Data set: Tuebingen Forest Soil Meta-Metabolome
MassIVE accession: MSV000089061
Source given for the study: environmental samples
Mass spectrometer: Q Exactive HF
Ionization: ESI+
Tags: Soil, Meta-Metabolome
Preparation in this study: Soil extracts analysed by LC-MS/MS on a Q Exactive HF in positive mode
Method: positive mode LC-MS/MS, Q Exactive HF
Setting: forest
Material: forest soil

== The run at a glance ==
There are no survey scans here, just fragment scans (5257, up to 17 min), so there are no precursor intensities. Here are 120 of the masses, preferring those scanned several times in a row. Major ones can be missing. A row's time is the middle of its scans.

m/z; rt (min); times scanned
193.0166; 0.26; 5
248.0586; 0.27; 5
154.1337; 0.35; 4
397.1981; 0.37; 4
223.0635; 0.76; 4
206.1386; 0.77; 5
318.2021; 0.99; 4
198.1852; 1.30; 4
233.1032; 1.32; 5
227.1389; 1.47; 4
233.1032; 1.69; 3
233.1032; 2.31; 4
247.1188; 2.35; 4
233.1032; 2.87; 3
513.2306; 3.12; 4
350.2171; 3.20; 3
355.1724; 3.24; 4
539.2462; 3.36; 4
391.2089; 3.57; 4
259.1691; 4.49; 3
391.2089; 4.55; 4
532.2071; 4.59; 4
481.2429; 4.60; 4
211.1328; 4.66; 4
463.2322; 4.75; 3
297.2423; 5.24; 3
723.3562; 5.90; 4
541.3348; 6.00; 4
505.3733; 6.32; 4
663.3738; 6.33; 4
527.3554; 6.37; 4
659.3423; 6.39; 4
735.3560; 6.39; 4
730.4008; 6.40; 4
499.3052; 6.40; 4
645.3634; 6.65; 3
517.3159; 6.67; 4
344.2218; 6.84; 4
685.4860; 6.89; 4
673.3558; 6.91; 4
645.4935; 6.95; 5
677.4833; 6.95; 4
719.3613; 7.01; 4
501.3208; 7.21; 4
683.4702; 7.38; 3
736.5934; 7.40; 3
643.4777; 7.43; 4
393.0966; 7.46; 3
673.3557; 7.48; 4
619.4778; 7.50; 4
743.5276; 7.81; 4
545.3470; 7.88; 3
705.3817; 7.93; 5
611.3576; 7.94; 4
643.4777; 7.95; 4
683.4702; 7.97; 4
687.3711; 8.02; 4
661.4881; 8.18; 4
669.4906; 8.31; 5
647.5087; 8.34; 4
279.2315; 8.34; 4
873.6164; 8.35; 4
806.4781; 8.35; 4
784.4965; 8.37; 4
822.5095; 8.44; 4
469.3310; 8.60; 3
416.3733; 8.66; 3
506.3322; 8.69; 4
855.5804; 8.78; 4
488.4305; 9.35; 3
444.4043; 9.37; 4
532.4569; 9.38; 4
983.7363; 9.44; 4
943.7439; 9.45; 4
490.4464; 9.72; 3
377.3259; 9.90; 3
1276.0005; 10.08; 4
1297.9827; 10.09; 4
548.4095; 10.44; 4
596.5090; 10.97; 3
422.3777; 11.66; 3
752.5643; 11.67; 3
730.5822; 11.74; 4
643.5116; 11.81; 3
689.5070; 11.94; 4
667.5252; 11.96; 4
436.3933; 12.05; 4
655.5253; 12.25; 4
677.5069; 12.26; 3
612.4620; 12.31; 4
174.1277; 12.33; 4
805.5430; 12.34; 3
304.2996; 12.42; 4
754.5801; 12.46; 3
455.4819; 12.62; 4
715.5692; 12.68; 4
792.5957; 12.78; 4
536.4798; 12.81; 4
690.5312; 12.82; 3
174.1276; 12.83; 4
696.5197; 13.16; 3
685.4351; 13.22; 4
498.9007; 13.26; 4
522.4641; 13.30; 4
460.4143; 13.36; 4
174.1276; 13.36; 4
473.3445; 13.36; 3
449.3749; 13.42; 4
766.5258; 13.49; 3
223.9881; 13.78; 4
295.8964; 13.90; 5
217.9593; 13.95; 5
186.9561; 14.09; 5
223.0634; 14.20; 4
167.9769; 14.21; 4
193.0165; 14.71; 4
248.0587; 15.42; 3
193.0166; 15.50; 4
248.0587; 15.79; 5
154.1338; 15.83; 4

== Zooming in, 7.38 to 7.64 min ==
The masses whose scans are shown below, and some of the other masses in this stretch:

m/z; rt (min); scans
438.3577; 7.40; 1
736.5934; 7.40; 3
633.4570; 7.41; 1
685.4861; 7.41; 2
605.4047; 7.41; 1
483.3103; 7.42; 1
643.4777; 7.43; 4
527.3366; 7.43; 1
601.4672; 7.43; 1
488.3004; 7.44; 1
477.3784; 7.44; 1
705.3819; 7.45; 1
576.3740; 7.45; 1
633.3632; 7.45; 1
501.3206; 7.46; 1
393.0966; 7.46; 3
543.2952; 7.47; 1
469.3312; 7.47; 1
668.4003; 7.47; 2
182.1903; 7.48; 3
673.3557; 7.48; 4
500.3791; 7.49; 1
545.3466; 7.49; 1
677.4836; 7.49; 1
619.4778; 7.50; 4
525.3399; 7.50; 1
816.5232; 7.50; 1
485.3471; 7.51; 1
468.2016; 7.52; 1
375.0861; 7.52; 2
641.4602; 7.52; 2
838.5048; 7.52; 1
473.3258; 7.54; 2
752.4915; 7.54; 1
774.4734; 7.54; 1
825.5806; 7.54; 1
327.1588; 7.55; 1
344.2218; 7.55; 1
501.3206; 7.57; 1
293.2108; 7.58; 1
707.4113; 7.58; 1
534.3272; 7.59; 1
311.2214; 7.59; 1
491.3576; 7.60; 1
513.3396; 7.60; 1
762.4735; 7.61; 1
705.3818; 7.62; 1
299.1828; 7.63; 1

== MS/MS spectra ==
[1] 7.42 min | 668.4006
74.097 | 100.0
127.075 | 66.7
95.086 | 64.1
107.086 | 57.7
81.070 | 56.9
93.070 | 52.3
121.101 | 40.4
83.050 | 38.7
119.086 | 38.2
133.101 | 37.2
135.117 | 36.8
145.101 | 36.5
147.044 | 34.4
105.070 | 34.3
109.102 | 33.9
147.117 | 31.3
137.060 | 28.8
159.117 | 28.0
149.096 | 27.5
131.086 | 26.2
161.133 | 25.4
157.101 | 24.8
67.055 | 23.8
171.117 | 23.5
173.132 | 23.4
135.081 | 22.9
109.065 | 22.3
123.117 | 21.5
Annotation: Best ion formula, uncertain: C35H58NO11+.
Annotated peaks: 67.055 C5H7+ | 81.070 C6H9+ | 83.050 C5H7O+ | 93.070 C7H9+ | 95.086 C7H11+ | 105.070 C8H9+ | 107.086 C8H11+ | 109.065 C7H9O+ | 109.102 C8H13+ | 119.086 C9H11+ | 127.075 C7H11O2+ | 135.081 C9H11O+ | 137.060 C8H9O2+ | 147.044 C9H7O2+ | 149.096 C10H13O+ | 157.101 C12H13+ | 161.133 C12H17+ | 171.117 C13H15+ | 173.132 C13H17+

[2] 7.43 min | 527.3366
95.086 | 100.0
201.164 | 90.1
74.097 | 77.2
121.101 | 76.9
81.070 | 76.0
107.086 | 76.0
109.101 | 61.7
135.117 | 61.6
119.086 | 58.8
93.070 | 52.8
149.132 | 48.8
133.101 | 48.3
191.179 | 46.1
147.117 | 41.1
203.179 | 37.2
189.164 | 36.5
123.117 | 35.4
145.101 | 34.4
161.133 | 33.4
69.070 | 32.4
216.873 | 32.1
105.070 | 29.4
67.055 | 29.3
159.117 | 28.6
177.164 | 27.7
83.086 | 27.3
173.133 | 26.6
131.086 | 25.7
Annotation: Best ion formula, uncertain: C32H47O6+.
Annotated peaks: 67.055 C5H7+ | 69.070 C5H9+ | 81.070 C6H9+ | 83.086 C6H11+ | 93.070 C7H9+ | 95.086 C7H11+ | 105.070 C8H9+ | 107.086 C8H11+ | 109.101 C8H13+ | 119.086 C9H11+ | 149.132 C11H17+ | 161.133 C12H17+ | 173.133 C13H17+ | 177.164 C13H21+ | 189.164 C14H21+ | 191.179 C14H23+ | 201.164 C15H21+ | 203.179 C15H23+

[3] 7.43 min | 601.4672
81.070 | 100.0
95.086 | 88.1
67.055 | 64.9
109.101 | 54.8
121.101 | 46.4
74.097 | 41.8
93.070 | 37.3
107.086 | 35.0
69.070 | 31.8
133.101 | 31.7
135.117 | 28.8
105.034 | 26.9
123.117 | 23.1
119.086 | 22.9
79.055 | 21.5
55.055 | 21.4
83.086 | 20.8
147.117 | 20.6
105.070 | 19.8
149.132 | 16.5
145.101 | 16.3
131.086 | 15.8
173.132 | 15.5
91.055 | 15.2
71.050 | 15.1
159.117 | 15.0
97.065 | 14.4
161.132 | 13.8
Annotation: Fragments with one fitting formula: 173.132 C13H17+, 161.132 C12H17+, 149.132 C11H17+, 119.086 C9H11+, 109.101 C8H13+, 107.086 C8H11+, 105.070 C8H9+, 97.065 C6H9O+, 95.086 C7H11+, 93.070 C7H9+, 91.055 C7H7+, 81.070 C6H9+, 79.055 C6H7+. Often a marker: 91.055 (benzyl or tropylium); isomers are possible. No confident formula. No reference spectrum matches.

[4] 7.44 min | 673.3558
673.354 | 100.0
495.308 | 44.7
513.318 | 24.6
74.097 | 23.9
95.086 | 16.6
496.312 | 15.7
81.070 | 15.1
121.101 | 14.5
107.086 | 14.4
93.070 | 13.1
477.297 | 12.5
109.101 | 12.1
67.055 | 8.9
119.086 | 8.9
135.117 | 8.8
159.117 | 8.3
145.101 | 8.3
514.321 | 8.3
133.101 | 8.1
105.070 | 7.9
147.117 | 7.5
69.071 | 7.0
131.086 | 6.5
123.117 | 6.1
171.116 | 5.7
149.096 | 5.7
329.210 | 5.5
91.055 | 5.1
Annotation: C35H54NaO11+; most likely C35H54O11 as [M+Na]+. No structure assigned. This ion alone may not settle the call.
Annotated peaks: 67.055 C5H7+ | 69.071 C5H9+ | 81.070 C6H9+ | 91.055 C7H7+ | 93.070 C7H9+ | 95.086 C7H11+ | 105.070 C8H9+ | 107.086 C8H11+ | 109.101 C8H13+ | 119.086 C9H11+ | 149.096 C10H13O+ | 171.116 C13H15+ | 329.210 C19H30NaO3+ | 477.297 C29H42NaO4+ (loss of C6H12O7) | 495.308 C29H44NaO5+ (loss of C6H10O6) | 513.318 C29H46NaO6+ (loss of C6H8O5) | 673.354 precursor

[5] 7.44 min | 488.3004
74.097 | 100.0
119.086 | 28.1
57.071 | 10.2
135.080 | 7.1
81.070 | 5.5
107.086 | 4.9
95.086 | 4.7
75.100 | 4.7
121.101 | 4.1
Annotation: Composition C28H42NO6+; not identified further. A better scan would help confirm this.
Annotated peaks: 57.071 C4H9+ | 81.070 C6H9+ | 95.086 C7H11+ | 107.086 C8H11+ | 119.086 C9H11+ | 135.080 C9H11O+

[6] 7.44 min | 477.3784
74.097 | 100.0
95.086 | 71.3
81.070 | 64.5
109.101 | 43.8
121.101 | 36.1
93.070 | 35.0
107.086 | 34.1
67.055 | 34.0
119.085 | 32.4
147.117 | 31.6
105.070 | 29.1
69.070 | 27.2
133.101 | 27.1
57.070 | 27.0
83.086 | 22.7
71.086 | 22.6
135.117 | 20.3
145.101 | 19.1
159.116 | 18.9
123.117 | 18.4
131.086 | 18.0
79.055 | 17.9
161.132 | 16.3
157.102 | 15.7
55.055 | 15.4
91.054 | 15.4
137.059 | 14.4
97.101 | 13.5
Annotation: Fragments with one fitting formula: 157.102 C12H13+, 119.085 C9H11+, 109.101 C8H13+, 107.086 C8H11+, 105.070 C8H9+, 97.101 C7H13+, 95.086 C7H11+, 93.070 C7H9+, 91.054 C7H7+, 83.086 C6H11+, 81.070 C6H9+, 79.055 C6H7+, 74.097 C4H12N+, 55.055 C4H7+. Often a marker: 91.054 (benzyl or tropylium); isomers are possible. No confident formula. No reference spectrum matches.

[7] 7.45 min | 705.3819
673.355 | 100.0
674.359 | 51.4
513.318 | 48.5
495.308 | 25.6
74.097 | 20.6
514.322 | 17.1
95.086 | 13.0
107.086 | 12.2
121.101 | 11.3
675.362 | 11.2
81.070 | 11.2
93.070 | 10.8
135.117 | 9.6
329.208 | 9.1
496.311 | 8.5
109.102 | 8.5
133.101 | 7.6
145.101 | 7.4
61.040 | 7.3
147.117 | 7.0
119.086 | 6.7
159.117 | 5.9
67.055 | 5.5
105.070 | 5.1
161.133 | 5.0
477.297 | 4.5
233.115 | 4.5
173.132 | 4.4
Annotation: C36H58NaO12+; most likely C36H58O12 as [M+Na]+. No structure assigned.
Annotated peaks: 67.055 C5H7+ | 81.070 C6H9+ | 93.070 C7H9+ | 95.086 C7H11+ | 105.070 C8H9+ | 107.086 C8H11+ | 109.102 C8H13+ | 119.086 C9H11+ | 161.133 C12H17+ | 173.132 C13H17+ | 233.115 C12H18NaO3+ | 329.208 C19H30NaO3+ | 477.297 C29H42NaO4+ | 495.308 C29H44NaO5+ | 513.318 C29H46NaO6+ (loss of C7H12O6) | 673.355 C35H54NaO11+ (loss of CH4O)

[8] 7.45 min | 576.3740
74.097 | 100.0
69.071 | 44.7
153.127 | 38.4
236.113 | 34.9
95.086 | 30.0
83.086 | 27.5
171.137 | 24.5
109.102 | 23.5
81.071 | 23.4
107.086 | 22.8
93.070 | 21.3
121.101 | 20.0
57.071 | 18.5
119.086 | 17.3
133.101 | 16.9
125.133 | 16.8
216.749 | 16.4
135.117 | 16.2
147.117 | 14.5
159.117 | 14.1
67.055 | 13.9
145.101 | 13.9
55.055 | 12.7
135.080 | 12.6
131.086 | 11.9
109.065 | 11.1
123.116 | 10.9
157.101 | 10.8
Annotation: Best ion formula, uncertain: C29H54NO10+. This spectrum alone may not be enough to confirm it.
Annotated peaks: 55.055 C4H7+ | 57.071 C4H9+ | 67.055 C5H7+ | 69.071 C5H9+ | 81.071 C6H9+ | 83.086 C6H11+ | 93.070 C7H9+ | 95.086 C7H11+ | 107.086 C8H11+ | 109.065 C7H9O+ | 109.102 C8H13+ | 119.086 C9H11+ | 125.133 C9H17+ | 135.080 C9H11O+ | 153.127 C10H17O+ | 157.101 C12H13+ | 171.137 C10H19O2+ | 236.113 C9H18NO6+

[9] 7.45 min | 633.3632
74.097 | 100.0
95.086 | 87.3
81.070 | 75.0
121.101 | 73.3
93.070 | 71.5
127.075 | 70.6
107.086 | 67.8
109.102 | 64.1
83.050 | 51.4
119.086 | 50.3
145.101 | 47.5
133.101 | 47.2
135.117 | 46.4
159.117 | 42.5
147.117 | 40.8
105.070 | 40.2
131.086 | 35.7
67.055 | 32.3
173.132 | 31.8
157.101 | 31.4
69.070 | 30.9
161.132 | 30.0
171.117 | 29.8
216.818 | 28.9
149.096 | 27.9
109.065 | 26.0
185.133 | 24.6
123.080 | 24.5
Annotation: Fragments with one fitting formula: 173.132 C13H17+, 171.117 C13H15+, 161.132 C12H17+, 157.101 C12H13+, 149.096 C10H13O+, 127.075 C7H11O2+, 123.080 C8H11O+, 119.086 C9H11+, 109.102 C8H13+, 109.065 C7H9O+, 107.086 C8H11+, 105.070 C8H9+, 95.086 C7H11+, 93.070 C7H9+, 83.050 C5H7O+, 81.070 C6H9+. No confident formula. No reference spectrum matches.

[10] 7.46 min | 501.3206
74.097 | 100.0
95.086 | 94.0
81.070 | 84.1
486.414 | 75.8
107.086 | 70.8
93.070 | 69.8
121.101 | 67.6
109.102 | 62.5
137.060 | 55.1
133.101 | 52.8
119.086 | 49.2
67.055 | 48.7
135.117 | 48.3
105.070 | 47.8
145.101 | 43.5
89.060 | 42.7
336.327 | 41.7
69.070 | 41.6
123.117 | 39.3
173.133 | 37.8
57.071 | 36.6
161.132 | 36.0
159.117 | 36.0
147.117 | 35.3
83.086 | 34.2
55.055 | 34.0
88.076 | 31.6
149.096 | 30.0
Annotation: Composition C30H45O6+; not identified further.
Annotated peaks: 55.055 C4H7+ | 57.071 C4H9+ | 67.055 C5H7+ | 69.070 C5H9+ | 81.070 C6H9+ | 83.086 C6H11+ | 93.070 C7H9+ | 95.086 C7H11+ | 105.070 C8H9+ | 107.086 C8H11+ | 109.102 C8H13+ | 119.086 C9H11+ | 137.060 C8H9O2+ | 149.096 C10H13O+ | 161.132 C12H17+ | 173.133 C13H17+

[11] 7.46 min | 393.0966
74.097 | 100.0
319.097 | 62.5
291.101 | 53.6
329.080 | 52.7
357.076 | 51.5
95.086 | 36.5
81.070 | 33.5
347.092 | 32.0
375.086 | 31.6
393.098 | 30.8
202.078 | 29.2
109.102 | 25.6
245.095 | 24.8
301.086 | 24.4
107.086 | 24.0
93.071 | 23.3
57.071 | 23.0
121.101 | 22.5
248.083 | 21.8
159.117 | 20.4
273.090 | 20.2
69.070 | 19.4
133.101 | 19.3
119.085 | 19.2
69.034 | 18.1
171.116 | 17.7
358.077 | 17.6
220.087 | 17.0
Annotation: C22H17O7+; most likely C22H16O7 as [M+H]+. No structure assigned.

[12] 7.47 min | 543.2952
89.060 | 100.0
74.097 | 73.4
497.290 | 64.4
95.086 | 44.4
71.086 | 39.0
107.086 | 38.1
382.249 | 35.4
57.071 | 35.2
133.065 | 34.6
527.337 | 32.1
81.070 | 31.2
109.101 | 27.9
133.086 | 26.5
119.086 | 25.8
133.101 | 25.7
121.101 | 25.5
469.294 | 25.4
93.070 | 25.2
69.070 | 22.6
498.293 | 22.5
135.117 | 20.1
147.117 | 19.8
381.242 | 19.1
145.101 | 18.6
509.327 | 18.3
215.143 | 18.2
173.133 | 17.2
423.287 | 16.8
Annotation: Best ion formula, uncertain: C31H43O8+.
Annotated peaks: 57.071 C4H9+ | 69.070 C5H9+ | 71.086 C5H11+ | 81.070 C6H9+ | 93.070 C7H9+ | 95.086 C7H11+ | 107.086 C8H11+ | 109.101 C8H13+ | 119.086 C9H11+ | 133.065 C9H9O+ | 173.133 C13H17+ | 215.143 C15H19O+ | 469.294 C29H41O5+ (loss of C2H2O3) | 497.290 C30H41O6+ (loss of CH2O2)

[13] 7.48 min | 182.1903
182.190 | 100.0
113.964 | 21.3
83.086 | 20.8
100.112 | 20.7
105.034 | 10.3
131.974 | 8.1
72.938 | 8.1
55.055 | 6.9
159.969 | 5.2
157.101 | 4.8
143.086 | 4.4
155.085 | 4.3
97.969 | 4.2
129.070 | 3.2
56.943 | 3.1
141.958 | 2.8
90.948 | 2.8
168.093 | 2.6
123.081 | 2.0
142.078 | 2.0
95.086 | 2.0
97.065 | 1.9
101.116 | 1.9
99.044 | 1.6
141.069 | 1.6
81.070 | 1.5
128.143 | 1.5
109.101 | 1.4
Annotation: Composition C12H24N+; not identified further.

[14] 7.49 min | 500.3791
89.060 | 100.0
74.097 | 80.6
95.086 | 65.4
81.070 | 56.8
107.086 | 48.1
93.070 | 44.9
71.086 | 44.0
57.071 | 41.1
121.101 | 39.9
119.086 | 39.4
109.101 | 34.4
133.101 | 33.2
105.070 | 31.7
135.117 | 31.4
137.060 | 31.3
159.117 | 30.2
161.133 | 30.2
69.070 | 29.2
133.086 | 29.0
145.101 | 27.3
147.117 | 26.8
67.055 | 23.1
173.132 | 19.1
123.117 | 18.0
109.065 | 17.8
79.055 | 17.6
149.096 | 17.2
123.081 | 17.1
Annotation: Composition C24H54NO9+; not identified further. Likely class: Organooxygen compounds. A better scan would help confirm this.
Annotated peaks: 57.071 C4H9+ | 67.055 C5H7+ | 69.070 C5H9+ | 71.086 C5H11+ | 79.055 C6H7+ | 81.070 C6H9+ | 89.060 C4H9O2+ | 93.070 C7H9+ | 95.086 C7H11+ | 105.070 C8H9+ | 107.086 C8H11+ | 109.065 C7H9O+ | 109.101 C8H13+ | 119.086 C9H11+ | 123.081 C8H11O+ | 137.060 C8H9O2+ | 149.096 C10H13O+ | 161.133 C12H17+ | 173.132 C13H17+

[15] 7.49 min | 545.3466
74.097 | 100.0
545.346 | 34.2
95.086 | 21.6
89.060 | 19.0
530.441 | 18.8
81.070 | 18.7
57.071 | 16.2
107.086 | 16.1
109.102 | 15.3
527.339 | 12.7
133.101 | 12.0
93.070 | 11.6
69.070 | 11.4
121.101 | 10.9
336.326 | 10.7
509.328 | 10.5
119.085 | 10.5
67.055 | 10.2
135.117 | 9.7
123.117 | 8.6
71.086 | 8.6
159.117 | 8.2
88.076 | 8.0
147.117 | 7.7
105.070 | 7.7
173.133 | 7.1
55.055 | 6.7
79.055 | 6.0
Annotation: Best ion formula, uncertain: C32H49O7+.
Annotated peaks: 55.055 C4H7+ | 57.071 C4H9+ | 67.055 C5H7+ | 69.070 C5H9+ | 71.086 C5H11+ | 79.055 C6H7+ | 81.070 C6H9+ | 93.070 C7H9+ | 95.086 C7H11+ | 105.070 C8H9+ | 107.086 C8H11+ | 109.102 C8H13+ | 119.085 C9H11+ | 173.133 C13H17+ | 509.328 C32H45O5+ (loss of 2 H2O) | 527.339 C32H47O6+ (loss of H2O) | 545.346 precursor

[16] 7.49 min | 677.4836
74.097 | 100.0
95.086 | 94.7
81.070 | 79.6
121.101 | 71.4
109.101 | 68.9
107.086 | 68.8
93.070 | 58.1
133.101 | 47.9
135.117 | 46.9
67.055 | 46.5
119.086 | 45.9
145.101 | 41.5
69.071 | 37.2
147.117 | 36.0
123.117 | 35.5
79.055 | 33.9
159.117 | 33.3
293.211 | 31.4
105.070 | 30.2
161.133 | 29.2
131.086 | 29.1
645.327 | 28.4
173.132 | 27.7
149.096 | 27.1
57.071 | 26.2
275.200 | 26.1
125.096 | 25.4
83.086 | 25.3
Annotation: Fragments with one fitting formula: 161.133 C12H17+, 149.096 C10H13O+, 125.096 C8H13O+, 119.086 C9H11+, 109.101 C8H13+, 107.086 C8H11+, 105.070 C8H9+, 95.086 C7H11+, 93.070 C7H9+, 83.086 C6H11+. No confident formula. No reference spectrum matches.

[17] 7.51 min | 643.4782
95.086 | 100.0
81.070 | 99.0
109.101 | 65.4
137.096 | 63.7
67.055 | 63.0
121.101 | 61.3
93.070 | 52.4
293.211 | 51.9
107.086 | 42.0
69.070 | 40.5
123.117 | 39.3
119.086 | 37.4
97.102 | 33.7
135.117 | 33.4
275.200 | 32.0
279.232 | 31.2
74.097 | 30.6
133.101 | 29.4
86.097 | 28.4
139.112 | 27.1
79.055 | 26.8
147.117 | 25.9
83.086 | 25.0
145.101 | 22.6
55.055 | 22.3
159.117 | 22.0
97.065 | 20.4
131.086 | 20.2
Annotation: Fragments with one fitting formula: 139.112 C9H15O+, 137.096 C9H13O+, 119.086 C9H11+, 109.101 C8H13+, 107.086 C8H11+, 97.102 C7H13+, 97.065 C6H9O+, 95.086 C7H11+, 93.070 C7H9+, 86.097 C5H12N+, 83.086 C6H11+, 81.070 C6H9+. Often a marker: 86.097 (leucine or isoleucine immonium); isomers are possible. No confident formula. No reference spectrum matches.

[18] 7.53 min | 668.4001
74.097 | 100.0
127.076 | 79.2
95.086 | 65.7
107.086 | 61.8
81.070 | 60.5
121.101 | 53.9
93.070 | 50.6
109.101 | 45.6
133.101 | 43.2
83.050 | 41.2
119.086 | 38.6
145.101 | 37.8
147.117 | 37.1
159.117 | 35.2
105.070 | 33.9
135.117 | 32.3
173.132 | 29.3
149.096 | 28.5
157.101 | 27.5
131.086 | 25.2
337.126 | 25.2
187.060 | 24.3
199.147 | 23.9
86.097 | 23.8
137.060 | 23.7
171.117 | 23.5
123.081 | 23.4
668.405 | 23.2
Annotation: Comes out with scan 4, and the two masses fit one molecule, C35H54O11, as [M+Na]+ there and [M+NH4]+ here. That would make the ion C35H58NO11+.
Annotated peaks: 81.070 C6H9+ | 83.050 C5H7O+ | 93.070 C7H9+ | 95.086 C7H11+ | 105.070 C8H9+ | 107.086 C8H11+ | 109.101 C8H13+ | 119.086 C9H11+ | 123.081 C8H11O+ | 127.076 C7H11O2+ | 137.060 C8H9O2+ | 149.096 C10H13O+ | 157.101 C12H13+ | 171.117 C13H15+ | 173.132 C13H17+ | 187.060 C8H11O5+ | 668.405 precursor

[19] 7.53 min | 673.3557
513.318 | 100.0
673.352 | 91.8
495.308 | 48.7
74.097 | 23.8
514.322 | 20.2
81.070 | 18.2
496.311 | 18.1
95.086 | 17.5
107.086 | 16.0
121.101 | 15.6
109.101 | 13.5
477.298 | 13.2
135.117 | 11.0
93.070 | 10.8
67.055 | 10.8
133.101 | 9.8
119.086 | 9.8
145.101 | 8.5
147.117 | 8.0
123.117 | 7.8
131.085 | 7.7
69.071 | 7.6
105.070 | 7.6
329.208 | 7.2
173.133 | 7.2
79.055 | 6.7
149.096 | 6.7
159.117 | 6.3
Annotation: Fragments with one fitting formula: 173.133 C13H17+, 149.096 C10H13O+, 119.086 C9H11+, 109.101 C8H13+, 107.086 C8H11+, 105.070 C8H9+, 95.086 C7H11+, 93.070 C7H9+, 81.070 C6H9+. No confident formula. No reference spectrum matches.

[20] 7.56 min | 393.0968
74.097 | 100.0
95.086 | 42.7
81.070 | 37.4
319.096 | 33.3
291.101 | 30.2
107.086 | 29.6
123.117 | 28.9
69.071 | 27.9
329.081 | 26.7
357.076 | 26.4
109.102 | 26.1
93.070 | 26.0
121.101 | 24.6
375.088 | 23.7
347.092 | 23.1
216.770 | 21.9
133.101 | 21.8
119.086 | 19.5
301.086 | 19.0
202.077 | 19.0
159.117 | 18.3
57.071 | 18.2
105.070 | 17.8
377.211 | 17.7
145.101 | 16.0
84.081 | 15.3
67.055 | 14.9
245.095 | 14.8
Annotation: Neutral losses: H2O to 375.088, 2 H2O to 357.076, CH2O2 + H2O to 329.081, C2H2O3 to 319.096. Fragments with one fitting formula: 119.086 C9H11+, 109.102 C8H13+, 107.086 C8H11+, 105.070 C8H9+, 95.086 C7H11+, 93.070 C7H9+, 84.081 C5H10N+. Often a marker: 84.081 (lysine or pipecolate immonium); isomers are possible. No confident formula. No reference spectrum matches.

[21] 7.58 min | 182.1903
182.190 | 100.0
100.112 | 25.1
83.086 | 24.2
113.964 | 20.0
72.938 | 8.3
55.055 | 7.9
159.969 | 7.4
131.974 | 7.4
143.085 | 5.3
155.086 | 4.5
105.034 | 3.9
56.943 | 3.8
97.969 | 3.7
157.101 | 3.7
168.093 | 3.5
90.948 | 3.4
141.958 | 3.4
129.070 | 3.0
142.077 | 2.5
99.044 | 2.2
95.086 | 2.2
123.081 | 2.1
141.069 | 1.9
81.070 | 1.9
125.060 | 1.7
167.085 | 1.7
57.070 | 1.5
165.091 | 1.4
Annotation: Composition C12H24N+; not identified further.

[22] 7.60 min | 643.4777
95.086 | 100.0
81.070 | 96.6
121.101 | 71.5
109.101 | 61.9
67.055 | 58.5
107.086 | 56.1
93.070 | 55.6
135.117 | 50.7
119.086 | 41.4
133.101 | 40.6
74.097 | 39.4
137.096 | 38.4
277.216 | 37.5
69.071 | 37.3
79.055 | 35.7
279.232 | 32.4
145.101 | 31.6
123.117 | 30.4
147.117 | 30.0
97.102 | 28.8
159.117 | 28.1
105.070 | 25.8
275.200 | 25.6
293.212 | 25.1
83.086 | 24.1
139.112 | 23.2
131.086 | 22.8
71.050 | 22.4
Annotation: Fragments with one fitting formula: 139.112 C9H15O+, 137.096 C9H13O+, 119.086 C9H11+, 109.101 C8H13+, 107.086 C8H11+, 105.070 C8H9+, 97.102 C7H13+, 95.086 C7H11+, 93.070 C7H9+, 83.086 C6H11+, 81.070 C6H9+, 74.097 C4H12N+. No confident formula. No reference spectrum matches.

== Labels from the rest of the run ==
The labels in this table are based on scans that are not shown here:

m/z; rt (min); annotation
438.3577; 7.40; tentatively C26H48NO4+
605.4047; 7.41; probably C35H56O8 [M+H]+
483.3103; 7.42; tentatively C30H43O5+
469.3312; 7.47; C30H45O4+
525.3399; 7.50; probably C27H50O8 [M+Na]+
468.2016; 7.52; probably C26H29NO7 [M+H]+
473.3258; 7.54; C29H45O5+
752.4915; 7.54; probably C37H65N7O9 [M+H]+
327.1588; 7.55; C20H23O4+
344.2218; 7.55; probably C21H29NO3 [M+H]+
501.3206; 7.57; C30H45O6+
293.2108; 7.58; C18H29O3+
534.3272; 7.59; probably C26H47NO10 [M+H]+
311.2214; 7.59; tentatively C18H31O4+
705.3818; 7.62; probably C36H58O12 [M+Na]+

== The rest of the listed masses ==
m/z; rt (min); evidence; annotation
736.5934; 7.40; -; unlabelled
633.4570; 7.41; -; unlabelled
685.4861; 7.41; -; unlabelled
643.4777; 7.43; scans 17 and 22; unlabelled
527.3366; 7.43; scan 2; tentatively C32H47O6+
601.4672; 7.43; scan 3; unlabelled
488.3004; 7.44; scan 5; probably C28H42NO6+
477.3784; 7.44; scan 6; unlabelled
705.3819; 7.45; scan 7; probably C36H58O12 [M+Na]+
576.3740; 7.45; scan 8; tentatively C29H54NO10+
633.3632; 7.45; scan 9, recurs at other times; unlabelled (perhaps background, or a peak's tail)
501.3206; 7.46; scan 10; C30H45O6+
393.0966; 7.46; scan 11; probably C22H16O7 [M+H]+
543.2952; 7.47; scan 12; tentatively C31H43O8+
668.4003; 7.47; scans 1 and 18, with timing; probably [M+NH4]+ of the molecule that gives 673.3557 (C35H54O11)
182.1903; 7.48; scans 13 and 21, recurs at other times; probably C12H24N+ (perhaps background, or a peak's tail)
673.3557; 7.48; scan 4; probably C35H54O11 [M+Na]+
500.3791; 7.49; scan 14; probably C24H54NO9+
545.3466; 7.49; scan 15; tentatively C32H49O7+
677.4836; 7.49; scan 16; unlabelled
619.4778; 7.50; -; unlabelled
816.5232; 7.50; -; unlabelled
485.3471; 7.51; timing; probably [M+H-H2O]+ of the molecule that gives 525.3399 (C27H50O8)
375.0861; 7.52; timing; probably [M+H-H2O]+ of the molecule that gives 393.0966 (C22H16O7)
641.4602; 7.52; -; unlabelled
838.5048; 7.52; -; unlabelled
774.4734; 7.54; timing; probably [M+Na]+ of the molecule that gives 752.4915 (C37H65N7O9)
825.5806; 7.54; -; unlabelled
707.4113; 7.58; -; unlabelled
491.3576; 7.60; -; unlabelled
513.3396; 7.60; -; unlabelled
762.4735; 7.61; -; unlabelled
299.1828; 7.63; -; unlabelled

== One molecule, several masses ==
- At 7.46 min, 2 masses probably come from one molecule, C22H16O7: 393.0966 [M+H]+ and 375.0861 [M+H-H2O]+.
- At 7.48 min, 2 masses probably come from one molecule, C35H54O11: 673.3557 [M+Na]+ and 668.4003 [M+NH4]+.
- At 7.50 min, 2 masses probably come from one molecule, C27H50O8: 525.3399 [M+Na]+ and 485.3471 [M+H-H2O]+.
- At 7.54 min, 2 masses probably come from one molecule, C37H65N7O9: 752.4915 [M+H]+ and 774.4734 [M+Na]+.